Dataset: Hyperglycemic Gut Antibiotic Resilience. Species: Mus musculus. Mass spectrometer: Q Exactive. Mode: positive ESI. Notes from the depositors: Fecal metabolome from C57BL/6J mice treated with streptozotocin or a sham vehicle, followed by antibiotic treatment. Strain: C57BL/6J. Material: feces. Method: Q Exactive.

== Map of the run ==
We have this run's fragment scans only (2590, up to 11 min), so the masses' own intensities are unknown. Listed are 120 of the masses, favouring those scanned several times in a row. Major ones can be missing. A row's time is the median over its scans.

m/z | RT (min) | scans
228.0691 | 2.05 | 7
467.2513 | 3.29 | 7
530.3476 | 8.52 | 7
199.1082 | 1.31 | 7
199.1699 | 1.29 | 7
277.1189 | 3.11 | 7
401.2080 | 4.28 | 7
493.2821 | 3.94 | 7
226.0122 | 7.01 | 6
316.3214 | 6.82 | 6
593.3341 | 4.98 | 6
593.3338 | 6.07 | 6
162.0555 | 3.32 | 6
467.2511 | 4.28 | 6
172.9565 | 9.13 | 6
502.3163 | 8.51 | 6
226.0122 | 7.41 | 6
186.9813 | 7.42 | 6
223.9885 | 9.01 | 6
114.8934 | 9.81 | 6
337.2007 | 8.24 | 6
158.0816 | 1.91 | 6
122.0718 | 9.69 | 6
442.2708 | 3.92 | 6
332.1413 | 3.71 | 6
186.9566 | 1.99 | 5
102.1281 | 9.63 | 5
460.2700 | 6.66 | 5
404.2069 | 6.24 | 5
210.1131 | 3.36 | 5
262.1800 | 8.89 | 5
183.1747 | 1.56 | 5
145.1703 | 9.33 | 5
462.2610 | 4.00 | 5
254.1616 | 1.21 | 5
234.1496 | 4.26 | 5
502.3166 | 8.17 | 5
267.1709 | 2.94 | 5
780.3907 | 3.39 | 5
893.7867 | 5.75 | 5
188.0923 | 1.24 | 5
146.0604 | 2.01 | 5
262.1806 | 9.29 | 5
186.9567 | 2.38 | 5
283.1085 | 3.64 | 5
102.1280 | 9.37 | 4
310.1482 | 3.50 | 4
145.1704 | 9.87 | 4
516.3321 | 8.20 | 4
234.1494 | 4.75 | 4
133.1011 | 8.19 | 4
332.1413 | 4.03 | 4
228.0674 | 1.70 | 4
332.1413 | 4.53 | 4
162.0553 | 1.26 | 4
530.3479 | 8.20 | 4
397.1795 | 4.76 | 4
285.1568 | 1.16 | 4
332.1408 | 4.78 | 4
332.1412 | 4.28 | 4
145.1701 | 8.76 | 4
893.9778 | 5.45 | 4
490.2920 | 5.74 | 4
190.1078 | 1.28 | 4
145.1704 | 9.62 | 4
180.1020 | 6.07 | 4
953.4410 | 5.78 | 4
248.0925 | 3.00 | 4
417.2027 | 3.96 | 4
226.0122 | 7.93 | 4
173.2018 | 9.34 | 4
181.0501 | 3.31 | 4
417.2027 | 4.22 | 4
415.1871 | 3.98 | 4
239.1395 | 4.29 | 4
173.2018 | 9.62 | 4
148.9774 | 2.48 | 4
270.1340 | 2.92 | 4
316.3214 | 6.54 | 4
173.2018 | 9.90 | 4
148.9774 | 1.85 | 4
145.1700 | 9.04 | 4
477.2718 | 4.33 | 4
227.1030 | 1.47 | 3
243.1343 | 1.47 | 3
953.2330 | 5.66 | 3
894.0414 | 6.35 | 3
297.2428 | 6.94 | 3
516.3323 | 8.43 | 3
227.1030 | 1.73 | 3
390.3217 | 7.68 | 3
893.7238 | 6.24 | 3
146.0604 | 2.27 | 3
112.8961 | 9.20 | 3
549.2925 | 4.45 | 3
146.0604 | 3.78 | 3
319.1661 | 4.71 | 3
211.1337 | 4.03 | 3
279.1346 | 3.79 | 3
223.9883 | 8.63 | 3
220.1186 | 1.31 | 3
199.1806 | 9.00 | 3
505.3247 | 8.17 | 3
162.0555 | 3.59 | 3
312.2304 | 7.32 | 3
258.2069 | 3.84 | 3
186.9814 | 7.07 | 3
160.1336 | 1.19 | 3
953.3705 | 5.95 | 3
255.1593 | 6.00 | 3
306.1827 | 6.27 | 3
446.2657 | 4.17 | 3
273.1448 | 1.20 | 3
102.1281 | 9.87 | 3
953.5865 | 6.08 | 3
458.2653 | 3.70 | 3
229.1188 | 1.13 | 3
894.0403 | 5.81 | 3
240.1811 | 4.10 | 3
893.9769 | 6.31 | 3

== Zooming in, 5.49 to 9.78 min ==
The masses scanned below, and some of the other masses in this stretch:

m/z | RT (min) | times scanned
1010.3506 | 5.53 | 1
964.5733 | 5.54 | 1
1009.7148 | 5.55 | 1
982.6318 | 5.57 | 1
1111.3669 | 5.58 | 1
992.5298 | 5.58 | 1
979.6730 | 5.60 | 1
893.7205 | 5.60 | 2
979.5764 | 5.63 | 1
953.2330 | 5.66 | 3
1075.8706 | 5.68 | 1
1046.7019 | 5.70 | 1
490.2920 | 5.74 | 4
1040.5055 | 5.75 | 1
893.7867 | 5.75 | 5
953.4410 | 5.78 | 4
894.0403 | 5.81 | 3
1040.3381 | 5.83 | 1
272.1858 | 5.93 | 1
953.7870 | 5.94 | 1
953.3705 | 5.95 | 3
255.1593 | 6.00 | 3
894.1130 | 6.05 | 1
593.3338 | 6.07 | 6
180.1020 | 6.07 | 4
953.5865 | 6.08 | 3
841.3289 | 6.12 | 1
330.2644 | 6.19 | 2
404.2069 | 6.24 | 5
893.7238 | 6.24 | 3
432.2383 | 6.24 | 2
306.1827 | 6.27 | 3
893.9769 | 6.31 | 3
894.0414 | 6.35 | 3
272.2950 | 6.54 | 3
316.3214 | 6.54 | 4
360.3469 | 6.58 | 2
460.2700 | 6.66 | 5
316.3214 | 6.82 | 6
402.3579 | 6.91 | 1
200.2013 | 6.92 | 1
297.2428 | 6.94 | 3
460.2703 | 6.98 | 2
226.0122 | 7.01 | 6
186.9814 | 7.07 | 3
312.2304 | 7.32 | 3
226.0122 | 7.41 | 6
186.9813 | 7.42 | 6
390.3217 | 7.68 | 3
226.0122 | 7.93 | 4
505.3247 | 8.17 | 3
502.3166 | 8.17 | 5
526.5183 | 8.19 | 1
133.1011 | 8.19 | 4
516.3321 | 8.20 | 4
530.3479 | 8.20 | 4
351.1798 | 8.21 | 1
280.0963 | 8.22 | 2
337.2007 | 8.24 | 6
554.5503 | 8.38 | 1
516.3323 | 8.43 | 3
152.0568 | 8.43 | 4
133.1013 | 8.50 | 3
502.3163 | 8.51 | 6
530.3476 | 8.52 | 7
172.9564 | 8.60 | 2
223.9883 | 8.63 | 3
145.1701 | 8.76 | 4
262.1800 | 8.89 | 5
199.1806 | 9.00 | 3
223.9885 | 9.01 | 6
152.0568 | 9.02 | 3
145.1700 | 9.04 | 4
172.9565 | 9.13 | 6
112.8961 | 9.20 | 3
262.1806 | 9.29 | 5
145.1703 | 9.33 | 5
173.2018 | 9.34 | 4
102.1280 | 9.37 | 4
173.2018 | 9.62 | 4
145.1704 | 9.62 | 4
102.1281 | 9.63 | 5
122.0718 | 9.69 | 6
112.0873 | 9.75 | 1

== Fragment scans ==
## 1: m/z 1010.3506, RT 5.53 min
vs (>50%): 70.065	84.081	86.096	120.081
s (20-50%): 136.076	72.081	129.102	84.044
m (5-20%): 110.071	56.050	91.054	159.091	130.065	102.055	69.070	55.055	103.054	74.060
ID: Small ions: 159.091 C10H11N2+, 136.076 C8H10NO+, 130.065 C9H8N+, 129.102 C6H13N2O+, 120.081 C8H10N+, 110.071 C5H8N3+, 103.054 C8H7+, 102.055 C4H8NO2+, 91.054 C7H7+, 86.096 C5H12N+, 84.081 C5H10N+, 84.044 C4H6NO+, 74.060 C3H8NO+, 72.081 C4H10N+, 70.065 C4H8N+, 69.070 C5H9+, 56.050 C3H6N+, 55.055 C4H7+. No formula scored well. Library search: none.

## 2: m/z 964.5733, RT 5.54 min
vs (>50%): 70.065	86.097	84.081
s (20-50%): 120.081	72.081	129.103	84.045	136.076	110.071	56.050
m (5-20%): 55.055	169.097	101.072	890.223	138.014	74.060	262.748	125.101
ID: Small ions: 169.097 C8H13N2O2+, 136.076 C8H10NO+, 129.103 C6H13N2O+, 120.081 C8H10N+, 110.071 C5H8N3+, 101.072 C4H9N2O+, 86.097 C5H12N+, 84.081 C5H10N+, 84.045 C4H6NO+, 74.060 C3H8NO+, 72.081 C4H10N+, 70.065 C4H8N+, 56.050 C3H6N+, 55.055 C4H7+. No formula scored well. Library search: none.

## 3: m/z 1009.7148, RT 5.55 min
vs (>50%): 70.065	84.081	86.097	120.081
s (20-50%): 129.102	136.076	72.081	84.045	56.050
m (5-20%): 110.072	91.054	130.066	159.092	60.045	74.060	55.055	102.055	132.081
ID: Small ions: 159.092 C10H11N2+, 136.076 C8H10NO+, 132.081 C9H10N+, 130.066 C9H8N+, 129.102 C6H13N2O+, 120.081 C8H10N+, 102.055 C4H8NO2+, 91.054 C7H7+, 86.097 C5H12N+, 84.081 C5H10N+, 84.045 C4H6NO+, 74.060 C3H8NO+, 72.081 C4H10N+, 70.065 C4H8N+, 60.045 C2H6NO+, 56.050 C3H6N+, 55.055 C4H7+. No formula scored well. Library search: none.

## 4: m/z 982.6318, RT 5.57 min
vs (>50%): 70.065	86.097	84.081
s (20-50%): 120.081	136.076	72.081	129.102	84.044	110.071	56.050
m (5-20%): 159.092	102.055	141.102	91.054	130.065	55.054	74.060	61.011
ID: Small ions: 159.092 C10H11N2+, 141.102 C7H13N2O+, 136.076 C8H10NO+, 130.065 C9H8N+, 129.102 C6H13N2O+, 120.081 C8H10N+, 110.071 C5H8N3+, 102.055 C4H8NO2+, 91.054 C7H7+, 86.097 C5H12N+, 84.081 C5H10N+, 84.044 C4H6NO+, 74.060 C3H8NO+, 72.081 C4H10N+, 70.065 C4H8N+, 56.050 C3H6N+, 55.054 C4H7+. No formula scored well. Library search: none.

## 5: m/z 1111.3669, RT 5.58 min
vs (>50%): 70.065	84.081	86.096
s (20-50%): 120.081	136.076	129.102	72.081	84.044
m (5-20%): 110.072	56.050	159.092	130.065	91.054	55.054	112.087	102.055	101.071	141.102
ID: Small ions: 159.092 C10H11N2+, 136.076 C8H10NO+, 130.065 C9H8N+, 129.102 C6H13N2O+, 120.081 C8H10N+, 112.087 C5H10N3+, 102.055 C4H8NO2+, 101.071 C4H9N2O+, 91.054 C7H7+, 86.096 C5H12N+, 84.081 C5H10N+, 84.044 C4H6NO+, 72.081 C4H10N+, 70.065 C4H8N+, 56.050 C3H6N+, 55.054 C4H7+. No formula scored well. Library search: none.

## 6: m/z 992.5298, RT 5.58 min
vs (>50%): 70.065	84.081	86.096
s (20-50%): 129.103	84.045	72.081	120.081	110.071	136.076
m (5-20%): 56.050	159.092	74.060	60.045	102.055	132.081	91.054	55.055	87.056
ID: Small ions: 159.092 C10H11N2+, 136.076 C8H10NO+, 132.081 C9H10N+, 129.103 C6H13N2O+, 120.081 C8H10N+, 110.071 C5H8N3+, 102.055 C4H8NO2+, 91.054 C7H7+, 87.056 C3H7N2O+, 86.096 C5H12N+, 84.081 C5H10N+, 84.045 C4H6NO+, 74.060 C3H8NO+, 72.081 C4H10N+, 70.065 C4H8N+, 60.045 C2H6NO+, 56.050 C3H6N+, 55.055 C4H7+. No formula scored well. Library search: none.

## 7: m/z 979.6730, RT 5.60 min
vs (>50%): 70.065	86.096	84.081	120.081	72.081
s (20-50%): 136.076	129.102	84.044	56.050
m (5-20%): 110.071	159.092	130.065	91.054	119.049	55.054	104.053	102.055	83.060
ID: Small ions: 159.092 C10H11N2+, 136.076 C8H10NO+, 130.065 C9H8N+, 129.102 C6H13N2O+, 120.081 C8H10N+, 110.071 C5H8N3+, 102.055 C4H8NO2+, 91.054 C7H7+, 86.096 C5H12N+, 84.081 C5H10N+, 84.044 C4H6NO+, 83.060 C4H7N2+, 72.081 C4H10N+, 70.065 C4H8N+, 56.050 C3H6N+, 55.054 C4H7+. No formula scored well. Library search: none.

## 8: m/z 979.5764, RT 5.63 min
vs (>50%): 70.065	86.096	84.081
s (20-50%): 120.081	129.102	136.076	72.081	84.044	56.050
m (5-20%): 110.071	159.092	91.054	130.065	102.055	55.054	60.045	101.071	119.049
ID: Likely formula C26H39N3O6 ([2M+H]+, ion C52H79N6O12+). This ion alone may not settle the call. Confidence 0.76.
Fragment ions:
55.054 = C4H7+
56.050 = C3H6N+
60.045 = C2H6NO+
70.065 = C4H8N+
72.081 = C4H10N+
84.044 = C4H6NO+
84.081 = C5H10N+
86.096 = C5H12N+
91.054 = C7H7+
101.071 = C4H9N2O+
102.055 = C4H8NO2+
110.071 = C5H8N3+
119.049 = C8H7O+
120.081 = C8H10N+
129.102 = C6H13N2O+
130.065 = C9H8N+
136.076 = C8H10NO+
159.092 = C10H11N2+

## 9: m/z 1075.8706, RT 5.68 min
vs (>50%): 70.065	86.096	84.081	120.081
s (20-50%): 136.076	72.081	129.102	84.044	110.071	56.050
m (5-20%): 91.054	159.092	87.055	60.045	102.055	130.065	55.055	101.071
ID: Small ions: 159.092 C10H11N2+, 136.076 C8H10NO+, 130.065 C9H8N+, 129.102 C6H13N2O+, 120.081 C8H10N+, 110.071 C5H8N3+, 102.055 C4H8NO2+, 101.071 C4H9N2O+, 91.054 C7H7+, 87.055 C3H7N2O+, 86.096 C5H12N+, 84.081 C5H10N+, 84.044 C4H6NO+, 72.081 C4H10N+, 70.065 C4H8N+, 60.045 C2H6NO+, 56.050 C3H6N+, 55.055 C4H7+. No formula scored well. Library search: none.

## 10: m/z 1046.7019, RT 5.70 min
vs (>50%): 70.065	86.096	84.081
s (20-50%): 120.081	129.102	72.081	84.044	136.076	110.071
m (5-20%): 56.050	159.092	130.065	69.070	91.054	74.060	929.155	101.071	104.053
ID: Small ions: 159.092 C10H11N2+, 130.065 C9H8N+, 129.102 C6H13N2O+, 120.081 C8H10N+, 110.071 C5H8N3+, 101.071 C4H9N2O+, 91.054 C7H7+, 86.096 C5H12N+, 84.081 C5H10N+, 84.044 C4H6NO+, 74.060 C3H8NO+, 72.081 C4H10N+, 70.065 C4H8N+, 69.070 C5H9+, 56.050 C3H6N+. No formula scored well. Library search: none.

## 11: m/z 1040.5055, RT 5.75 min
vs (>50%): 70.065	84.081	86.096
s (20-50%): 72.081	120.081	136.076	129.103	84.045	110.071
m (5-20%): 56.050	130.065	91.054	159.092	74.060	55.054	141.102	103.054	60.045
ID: Small ions: 159.092 C10H11N2+, 136.076 C8H10NO+, 130.065 C9H8N+, 129.103 C6H13N2O+, 120.081 C8H10N+, 110.071 C5H8N3+, 103.054 C8H7+, 91.054 C7H7+, 86.096 C5H12N+, 84.081 C5H10N+, 84.045 C4H6NO+, 74.060 C3H8NO+, 72.081 C4H10N+, 70.065 C4H8N+, 60.045 C2H6NO+, 56.050 C3H6N+, 55.054 C4H7+. No formula scored well. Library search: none.

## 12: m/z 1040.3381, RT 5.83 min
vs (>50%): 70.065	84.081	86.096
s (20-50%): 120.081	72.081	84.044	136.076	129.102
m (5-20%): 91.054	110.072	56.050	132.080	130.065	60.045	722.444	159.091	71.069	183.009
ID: Small ions: 159.091 C10H11N2+, 136.076 C8H10NO+, 132.080 C9H10N+, 130.065 C9H8N+, 129.102 C6H13N2O+, 120.081 C8H10N+, 91.054 C7H7+, 86.096 C5H12N+, 84.081 C5H10N+, 84.044 C4H6NO+, 72.081 C4H10N+, 70.065 C4H8N+, 60.045 C2H6NO+, 56.050 C3H6N+. No formula scored well. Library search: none.

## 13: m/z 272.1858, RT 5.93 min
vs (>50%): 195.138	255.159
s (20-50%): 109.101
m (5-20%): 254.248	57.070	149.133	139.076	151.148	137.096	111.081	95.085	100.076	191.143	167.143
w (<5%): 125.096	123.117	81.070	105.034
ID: Ion formula C14H26NO4+; adduct and structure open. Confidence 1.00.
Fragment ions:
57.070 = C4H9+
81.070 = C6H9+ loss of C8H17NO4
95.085 = C7H11+ loss of C7H15NO4
109.101 = C8H13+ loss of C6H13NO4
111.081 = C7H11O+ loss of C7H15NO3
123.117 = C9H15+ loss of C5H11NO4
125.096 = C8H13O+ loss of C6H13NO3
137.096 = C9H13O+ loss of C5H13NO3
139.076 = C8H11O2+ loss of C6H15NO2
149.133 = C11H17+ loss of C3H9NO4
151.148 = C11H19+ loss of C3H7NO4
167.143 = C11H19O+ loss of C3H7NO3
191.143 = C13H19O+
195.138 = C12H19O2+ loss of C2H7NO2
255.159 = C14H23O4+ loss of NH3

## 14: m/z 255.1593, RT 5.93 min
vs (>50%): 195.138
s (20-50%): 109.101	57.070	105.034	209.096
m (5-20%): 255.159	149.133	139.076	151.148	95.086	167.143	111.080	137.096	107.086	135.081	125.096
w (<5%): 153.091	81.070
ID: Ion formula C14H23O4+; adduct and structure open. Confidence 0.95.
Fragment ions:
57.070 = C4H9+ loss of C10H14O4
95.086 = C7H11+ loss of C7H12O4
105.034 = C7H5O+
107.086 = C8H11+ loss of C6H12O4
109.101 = C8H13+ loss of C6H10O4
111.080 = C7H11O+ loss of C7H12O3
125.096 = C8H13O+ loss of C6H10O3
135.081 = C9H11O+ loss of C5H12O3
137.096 = C9H13O+ loss of C5H10O3
139.076 = C8H11O2+ loss of C6H12O2
149.133 = C11H17+ loss of C3H6O4
151.148 = C11H19+ loss of C3H4O4
153.091 = C9H13O2+ loss of C5H10O2
167.143 = C11H19O+ loss of C3H4O3
195.138 = C12H19O2+ loss of C2H4O2
255.159 = C14H23O4+ (precursor)

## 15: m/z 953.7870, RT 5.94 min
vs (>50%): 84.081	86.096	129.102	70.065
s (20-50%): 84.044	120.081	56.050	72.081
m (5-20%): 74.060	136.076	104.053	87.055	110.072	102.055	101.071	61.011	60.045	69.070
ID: Small ions: 136.076 C8H10NO+, 129.102 C6H13N2O+, 120.081 C8H10N+, 102.055 C4H8NO2+, 101.071 C4H9N2O+, 87.055 C3H7N2O+, 86.096 C5H12N+, 84.081 C5H10N+, 84.044 C4H6NO+, 74.060 C3H8NO+, 72.081 C4H10N+, 70.065 C4H8N+, 69.070 C5H9+, 60.045 C2H6NO+, 56.050 C3H6N+. No formula scored well. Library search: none.

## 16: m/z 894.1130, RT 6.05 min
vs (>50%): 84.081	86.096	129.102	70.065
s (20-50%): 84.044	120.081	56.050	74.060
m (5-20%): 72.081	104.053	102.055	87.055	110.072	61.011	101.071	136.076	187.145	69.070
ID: Small ions: 136.076 C8H10NO+, 129.102 C6H13N2O+, 120.081 C8H10N+, 102.055 C4H8NO2+, 101.071 C4H9N2O+, 87.055 C3H7N2O+, 86.096 C5H12N+, 84.081 C5H10N+, 84.044 C4H6NO+, 74.060 C3H8NO+, 72.081 C4H10N+, 70.065 C4H8N+, 69.070 C5H9+, 56.050 C3H6N+. No formula scored well. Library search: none.

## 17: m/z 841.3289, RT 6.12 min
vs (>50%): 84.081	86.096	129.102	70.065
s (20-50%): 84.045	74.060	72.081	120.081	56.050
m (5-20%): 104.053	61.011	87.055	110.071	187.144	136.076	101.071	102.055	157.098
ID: Small ions: 136.076 C8H10NO+, 129.102 C6H13N2O+, 120.081 C8H10N+, 110.071 C5H8N3+, 102.055 C4H8NO2+, 101.071 C4H9N2O+, 87.055 C3H7N2O+, 86.096 C5H12N+, 84.081 C5H10N+, 84.045 C4H6NO+, 74.060 C3H8NO+, 72.081 C4H10N+, 70.065 C4H8N+, 56.050 C3H6N+. No formula scored well. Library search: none.

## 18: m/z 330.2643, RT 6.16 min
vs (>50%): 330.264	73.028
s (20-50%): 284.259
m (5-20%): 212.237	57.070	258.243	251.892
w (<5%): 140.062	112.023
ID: Ion formula C18H36NO4+; adduct and structure open. Confidence 0.99.
Fragment ions:
57.070 = C4H9+
73.028 = C3H5O2+
212.237 = C14H30N+ loss of C4H6O4
258.243 = C15H32NO2+ loss of C3H4O2
284.259 = C17H34NO2+ loss of CH2O2
330.264 = C18H36NO4+ (precursor)

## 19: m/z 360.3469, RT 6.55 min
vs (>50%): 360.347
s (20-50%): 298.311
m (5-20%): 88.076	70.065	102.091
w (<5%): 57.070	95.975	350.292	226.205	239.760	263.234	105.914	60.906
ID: Likely formula C21H45NO3 ([M+H]+, ion C21H46NO3+). Confidence 0.95.
Fragment ions:
57.070 = C4H9+
70.065 = C4H8N+
88.076 = C4H10NO+
102.091 = C5H12NO+
298.311 = C19H40NO+ loss of C2H6O2
360.347 = C21H46NO3+ (precursor)
Possible structures for C21H45NO3 [M+H]+ (probability):
CCCCCCCCCCCCCCCN(CCO)CCOCCO (in silico): 0.22
something else: 0.78

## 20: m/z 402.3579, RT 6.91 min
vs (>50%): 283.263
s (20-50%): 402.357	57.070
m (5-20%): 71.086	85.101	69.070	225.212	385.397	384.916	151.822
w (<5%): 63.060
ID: Ion formula C23H48NO4+; adduct and structure open. Confidence 0.99.
Fragment ions:
57.070 = C4H9+
69.070 = C5H9+
71.086 = C5H11+
85.101 = C6H13+
283.263 = C18H35O2+ loss of C5H13NO2
402.357 = C23H48NO4+ (precursor)
Possible structures for C23H48NO4 [M]+ (probability):
2-hexadecanoyloxyethyl-bis(2-hydroxyethyl)-methylazanium, CCCCCCCCCCCCCCCC(=O)OCC[N+](C)(CCO)CCO: 0.37
something else: 0.63

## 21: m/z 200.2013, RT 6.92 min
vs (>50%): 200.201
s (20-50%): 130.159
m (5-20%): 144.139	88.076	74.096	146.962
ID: Likely formula C12H25NO ([M+H]+, ion C12H26NO+). Confidence 1.00.
Fragment ions:
74.096 = C4H12N+ loss of C8H14O
88.076 = C4H10NO+ loss of C8H16
130.159 = C8H20N+ loss of C4H6O
144.139 = C8H18NO+ loss of C4H8
200.201 = C12H26NO+ (precursor)
Possible structures for C12H25NO [M+H]+ (probability):
N,N-dibutylbutanamide, CCCCN(CCCC)C(=O)CCC: 0.19
something else: 0.81

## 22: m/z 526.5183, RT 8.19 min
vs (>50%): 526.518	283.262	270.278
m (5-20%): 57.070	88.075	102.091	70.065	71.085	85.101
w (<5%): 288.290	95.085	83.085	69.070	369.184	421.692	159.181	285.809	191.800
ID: Ion formula C33H68NO3+; adduct and structure open. Confidence 0.98.
Fragment ions:
57.070 = C4H9+
69.070 = C5H9+
71.085 = C5H11+
83.085 = C6H11+
85.101 = C6H13+
95.085 = C7H11+
270.278 = C17H36NO+
283.262 = C18H35O2+
288.290 = C17H38NO2+
526.518 = C33H68NO3+ (precursor)

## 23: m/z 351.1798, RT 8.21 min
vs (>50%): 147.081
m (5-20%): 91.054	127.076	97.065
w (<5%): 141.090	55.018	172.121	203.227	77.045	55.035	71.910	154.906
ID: Ion formula C19H27O6+; adduct and structure open. Confidence 0.99.
Fragment ions:
55.018 = C3H3O+
91.054 = C7H7+
97.065 = C6H9O+
127.076 = C7H11O2+
141.090 = C8H13O2+
147.081 = C10H11O+

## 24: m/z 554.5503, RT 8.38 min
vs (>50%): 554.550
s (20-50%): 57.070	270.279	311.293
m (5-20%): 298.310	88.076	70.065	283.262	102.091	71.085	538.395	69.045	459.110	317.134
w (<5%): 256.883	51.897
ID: Ion formula C35H72NO3+; adduct and structure open. Confidence 0.98.
Fragment ions:
57.070 = C4H9+
71.085 = C5H11+
270.279 = C17H36NO+
298.310 = C19H40NO+
311.293 = C20H39O2+
554.550 = C35H72NO3+ (precursor)

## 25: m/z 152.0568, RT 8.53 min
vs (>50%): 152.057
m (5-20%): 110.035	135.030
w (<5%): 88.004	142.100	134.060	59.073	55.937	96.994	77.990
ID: Ion formula C5H6N5O+; adduct and structure open. Confidence 1.00. Likely class: Imidazopyrimidines.
Fragment ions:
110.035 = C4H4N3O+ loss of CH2N2
135.030 = C5H3N4O+ loss of NH3
152.057 = C5H6N5O+ (precursor)

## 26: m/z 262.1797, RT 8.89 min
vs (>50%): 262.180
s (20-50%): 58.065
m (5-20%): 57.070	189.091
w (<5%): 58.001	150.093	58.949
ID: Ion formula C16H24NO2+; adduct and structure open. Confidence 1.00.
Fragment ions:
57.070 = C4H9+
58.065 = C3H8N+
189.091 = C12H13O2+ loss of C4H11N
262.180 = C16H24NO2+ (precursor)

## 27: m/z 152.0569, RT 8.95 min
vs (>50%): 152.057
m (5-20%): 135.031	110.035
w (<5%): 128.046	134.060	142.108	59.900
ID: Ion formula C5H6N5O+; adduct and structure open. Confidence 1.00.
Fragment ions:
110.035 = C4H4N3O+ loss of CH2N2
135.031 = C5H3N4O+ loss of NH3
152.057 = C5H6N5O+ (precursor)

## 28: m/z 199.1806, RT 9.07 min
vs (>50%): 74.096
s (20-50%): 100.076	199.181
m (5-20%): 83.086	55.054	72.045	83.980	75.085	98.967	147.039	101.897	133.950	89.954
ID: Likely formula C11H22N2O ([M+H]+, ion C11H23N2O+). Confidence 0.94.
Fragment ions:
55.054 = C4H7+ loss of C7H16N2O
72.045 = C3H6NO+ loss of C8H17N
74.096 = C4H12N+ loss of C7H11NO
83.086 = C6H11+ loss of C5H12N2O
100.076 = C5H10NO+ loss of C6H13N
199.181 = C11H23N2O+ (precursor)
Possible structures for C11H22N2O [M+H]+ (probability):
3-cyclohexyl-1,1-diethylurea, CCN(CC)C(=O)NC1CCCCC1: 0.20
something else: 0.80

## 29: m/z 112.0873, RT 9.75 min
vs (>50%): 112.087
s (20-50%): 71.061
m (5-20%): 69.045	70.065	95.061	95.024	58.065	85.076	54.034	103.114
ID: Ion formula C5H10N3+; adduct and structure open. Possibly formed in the source. Confidence 1.00.
Fragment ions:
54.034 = C3H4N+ loss of C2H6N2
58.065 = C3H8N+ loss of C2H2N2
69.045 = C3H5N2+ loss of C2H5N
70.065 = C4H8N+ loss of CH2N2
71.061 = C3H7N2+ loss of C2H3N
85.076 = C4H9N2+ loss of HCN
95.061 = C5H7N2+ loss of NH3
112.087 = C5H10N3+ (precursor)

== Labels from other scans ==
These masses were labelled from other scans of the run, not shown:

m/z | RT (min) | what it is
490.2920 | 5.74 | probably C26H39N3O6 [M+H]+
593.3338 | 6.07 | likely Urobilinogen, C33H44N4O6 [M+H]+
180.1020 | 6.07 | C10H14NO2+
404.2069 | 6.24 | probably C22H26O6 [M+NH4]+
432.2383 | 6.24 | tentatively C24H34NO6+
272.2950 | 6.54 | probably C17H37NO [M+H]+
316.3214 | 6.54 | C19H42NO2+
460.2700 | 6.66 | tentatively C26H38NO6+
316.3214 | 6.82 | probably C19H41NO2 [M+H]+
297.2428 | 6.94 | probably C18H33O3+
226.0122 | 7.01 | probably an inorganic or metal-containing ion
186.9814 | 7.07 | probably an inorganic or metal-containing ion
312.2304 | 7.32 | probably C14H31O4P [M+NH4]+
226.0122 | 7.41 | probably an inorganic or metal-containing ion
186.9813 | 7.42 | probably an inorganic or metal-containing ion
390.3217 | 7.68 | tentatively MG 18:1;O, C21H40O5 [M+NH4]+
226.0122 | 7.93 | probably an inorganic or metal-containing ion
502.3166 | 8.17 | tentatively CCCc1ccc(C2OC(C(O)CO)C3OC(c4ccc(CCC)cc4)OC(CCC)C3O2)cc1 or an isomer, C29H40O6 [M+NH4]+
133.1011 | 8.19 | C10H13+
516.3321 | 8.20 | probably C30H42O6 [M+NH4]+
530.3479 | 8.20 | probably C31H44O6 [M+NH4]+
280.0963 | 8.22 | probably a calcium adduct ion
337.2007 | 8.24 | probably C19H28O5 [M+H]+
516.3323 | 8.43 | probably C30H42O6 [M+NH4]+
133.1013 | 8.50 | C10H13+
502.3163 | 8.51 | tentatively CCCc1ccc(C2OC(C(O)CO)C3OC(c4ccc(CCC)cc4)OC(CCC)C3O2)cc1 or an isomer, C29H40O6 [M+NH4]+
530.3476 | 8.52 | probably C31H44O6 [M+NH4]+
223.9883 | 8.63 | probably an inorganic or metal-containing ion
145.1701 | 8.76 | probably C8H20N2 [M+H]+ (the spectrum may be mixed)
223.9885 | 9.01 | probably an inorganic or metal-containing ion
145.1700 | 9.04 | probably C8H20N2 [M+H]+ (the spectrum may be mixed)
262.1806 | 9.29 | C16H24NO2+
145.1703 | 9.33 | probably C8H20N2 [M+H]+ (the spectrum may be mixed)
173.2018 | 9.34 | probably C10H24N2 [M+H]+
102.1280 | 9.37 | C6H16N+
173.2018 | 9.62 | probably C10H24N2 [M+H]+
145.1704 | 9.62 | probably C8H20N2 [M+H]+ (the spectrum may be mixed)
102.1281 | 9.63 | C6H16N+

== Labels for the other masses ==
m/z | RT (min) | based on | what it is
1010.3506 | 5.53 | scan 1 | not assigned
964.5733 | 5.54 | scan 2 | not assigned
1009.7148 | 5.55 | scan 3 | not assigned
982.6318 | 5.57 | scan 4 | not assigned
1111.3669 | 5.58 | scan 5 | not assigned
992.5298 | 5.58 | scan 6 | not assigned
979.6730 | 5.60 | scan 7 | not assigned
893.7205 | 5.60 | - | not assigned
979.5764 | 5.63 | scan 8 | probably C26H39N3O6 [2M+H]+
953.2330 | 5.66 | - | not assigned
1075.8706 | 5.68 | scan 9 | not assigned
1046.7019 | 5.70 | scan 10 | not assigned
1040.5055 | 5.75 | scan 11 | not assigned
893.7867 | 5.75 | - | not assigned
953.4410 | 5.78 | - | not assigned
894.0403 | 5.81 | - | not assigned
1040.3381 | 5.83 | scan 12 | not assigned
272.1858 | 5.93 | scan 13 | C14H26NO4+
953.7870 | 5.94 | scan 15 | not assigned
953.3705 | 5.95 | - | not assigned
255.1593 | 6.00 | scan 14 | C14H23O4+
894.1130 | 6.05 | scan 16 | not assigned
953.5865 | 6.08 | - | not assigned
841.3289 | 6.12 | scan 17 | not assigned
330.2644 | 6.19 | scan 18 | C18H36NO4+
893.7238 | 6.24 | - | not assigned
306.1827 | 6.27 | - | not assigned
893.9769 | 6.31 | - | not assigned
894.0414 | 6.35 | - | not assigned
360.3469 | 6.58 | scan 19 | probably C21H45NO3 [M+H]+
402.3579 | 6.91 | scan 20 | C23H48NO4+
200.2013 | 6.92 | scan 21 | probably C12H25NO [M+H]+
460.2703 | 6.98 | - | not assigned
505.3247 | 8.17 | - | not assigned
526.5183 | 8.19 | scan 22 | C33H68NO3+
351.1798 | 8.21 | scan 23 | C19H27O6+
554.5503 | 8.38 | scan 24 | C35H72NO3+
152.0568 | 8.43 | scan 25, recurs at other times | C5H6N5O+ (perhaps background, or a peak's tail)
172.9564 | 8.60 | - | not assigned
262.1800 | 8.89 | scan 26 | C16H24NO2+
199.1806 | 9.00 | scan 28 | probably C11H22N2O [M+H]+
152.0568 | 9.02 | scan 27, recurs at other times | C5H6N5O+ (perhaps background, or a peak's tail)
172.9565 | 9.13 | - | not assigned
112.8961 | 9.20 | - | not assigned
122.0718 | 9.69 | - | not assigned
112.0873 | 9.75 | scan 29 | C5H10N3+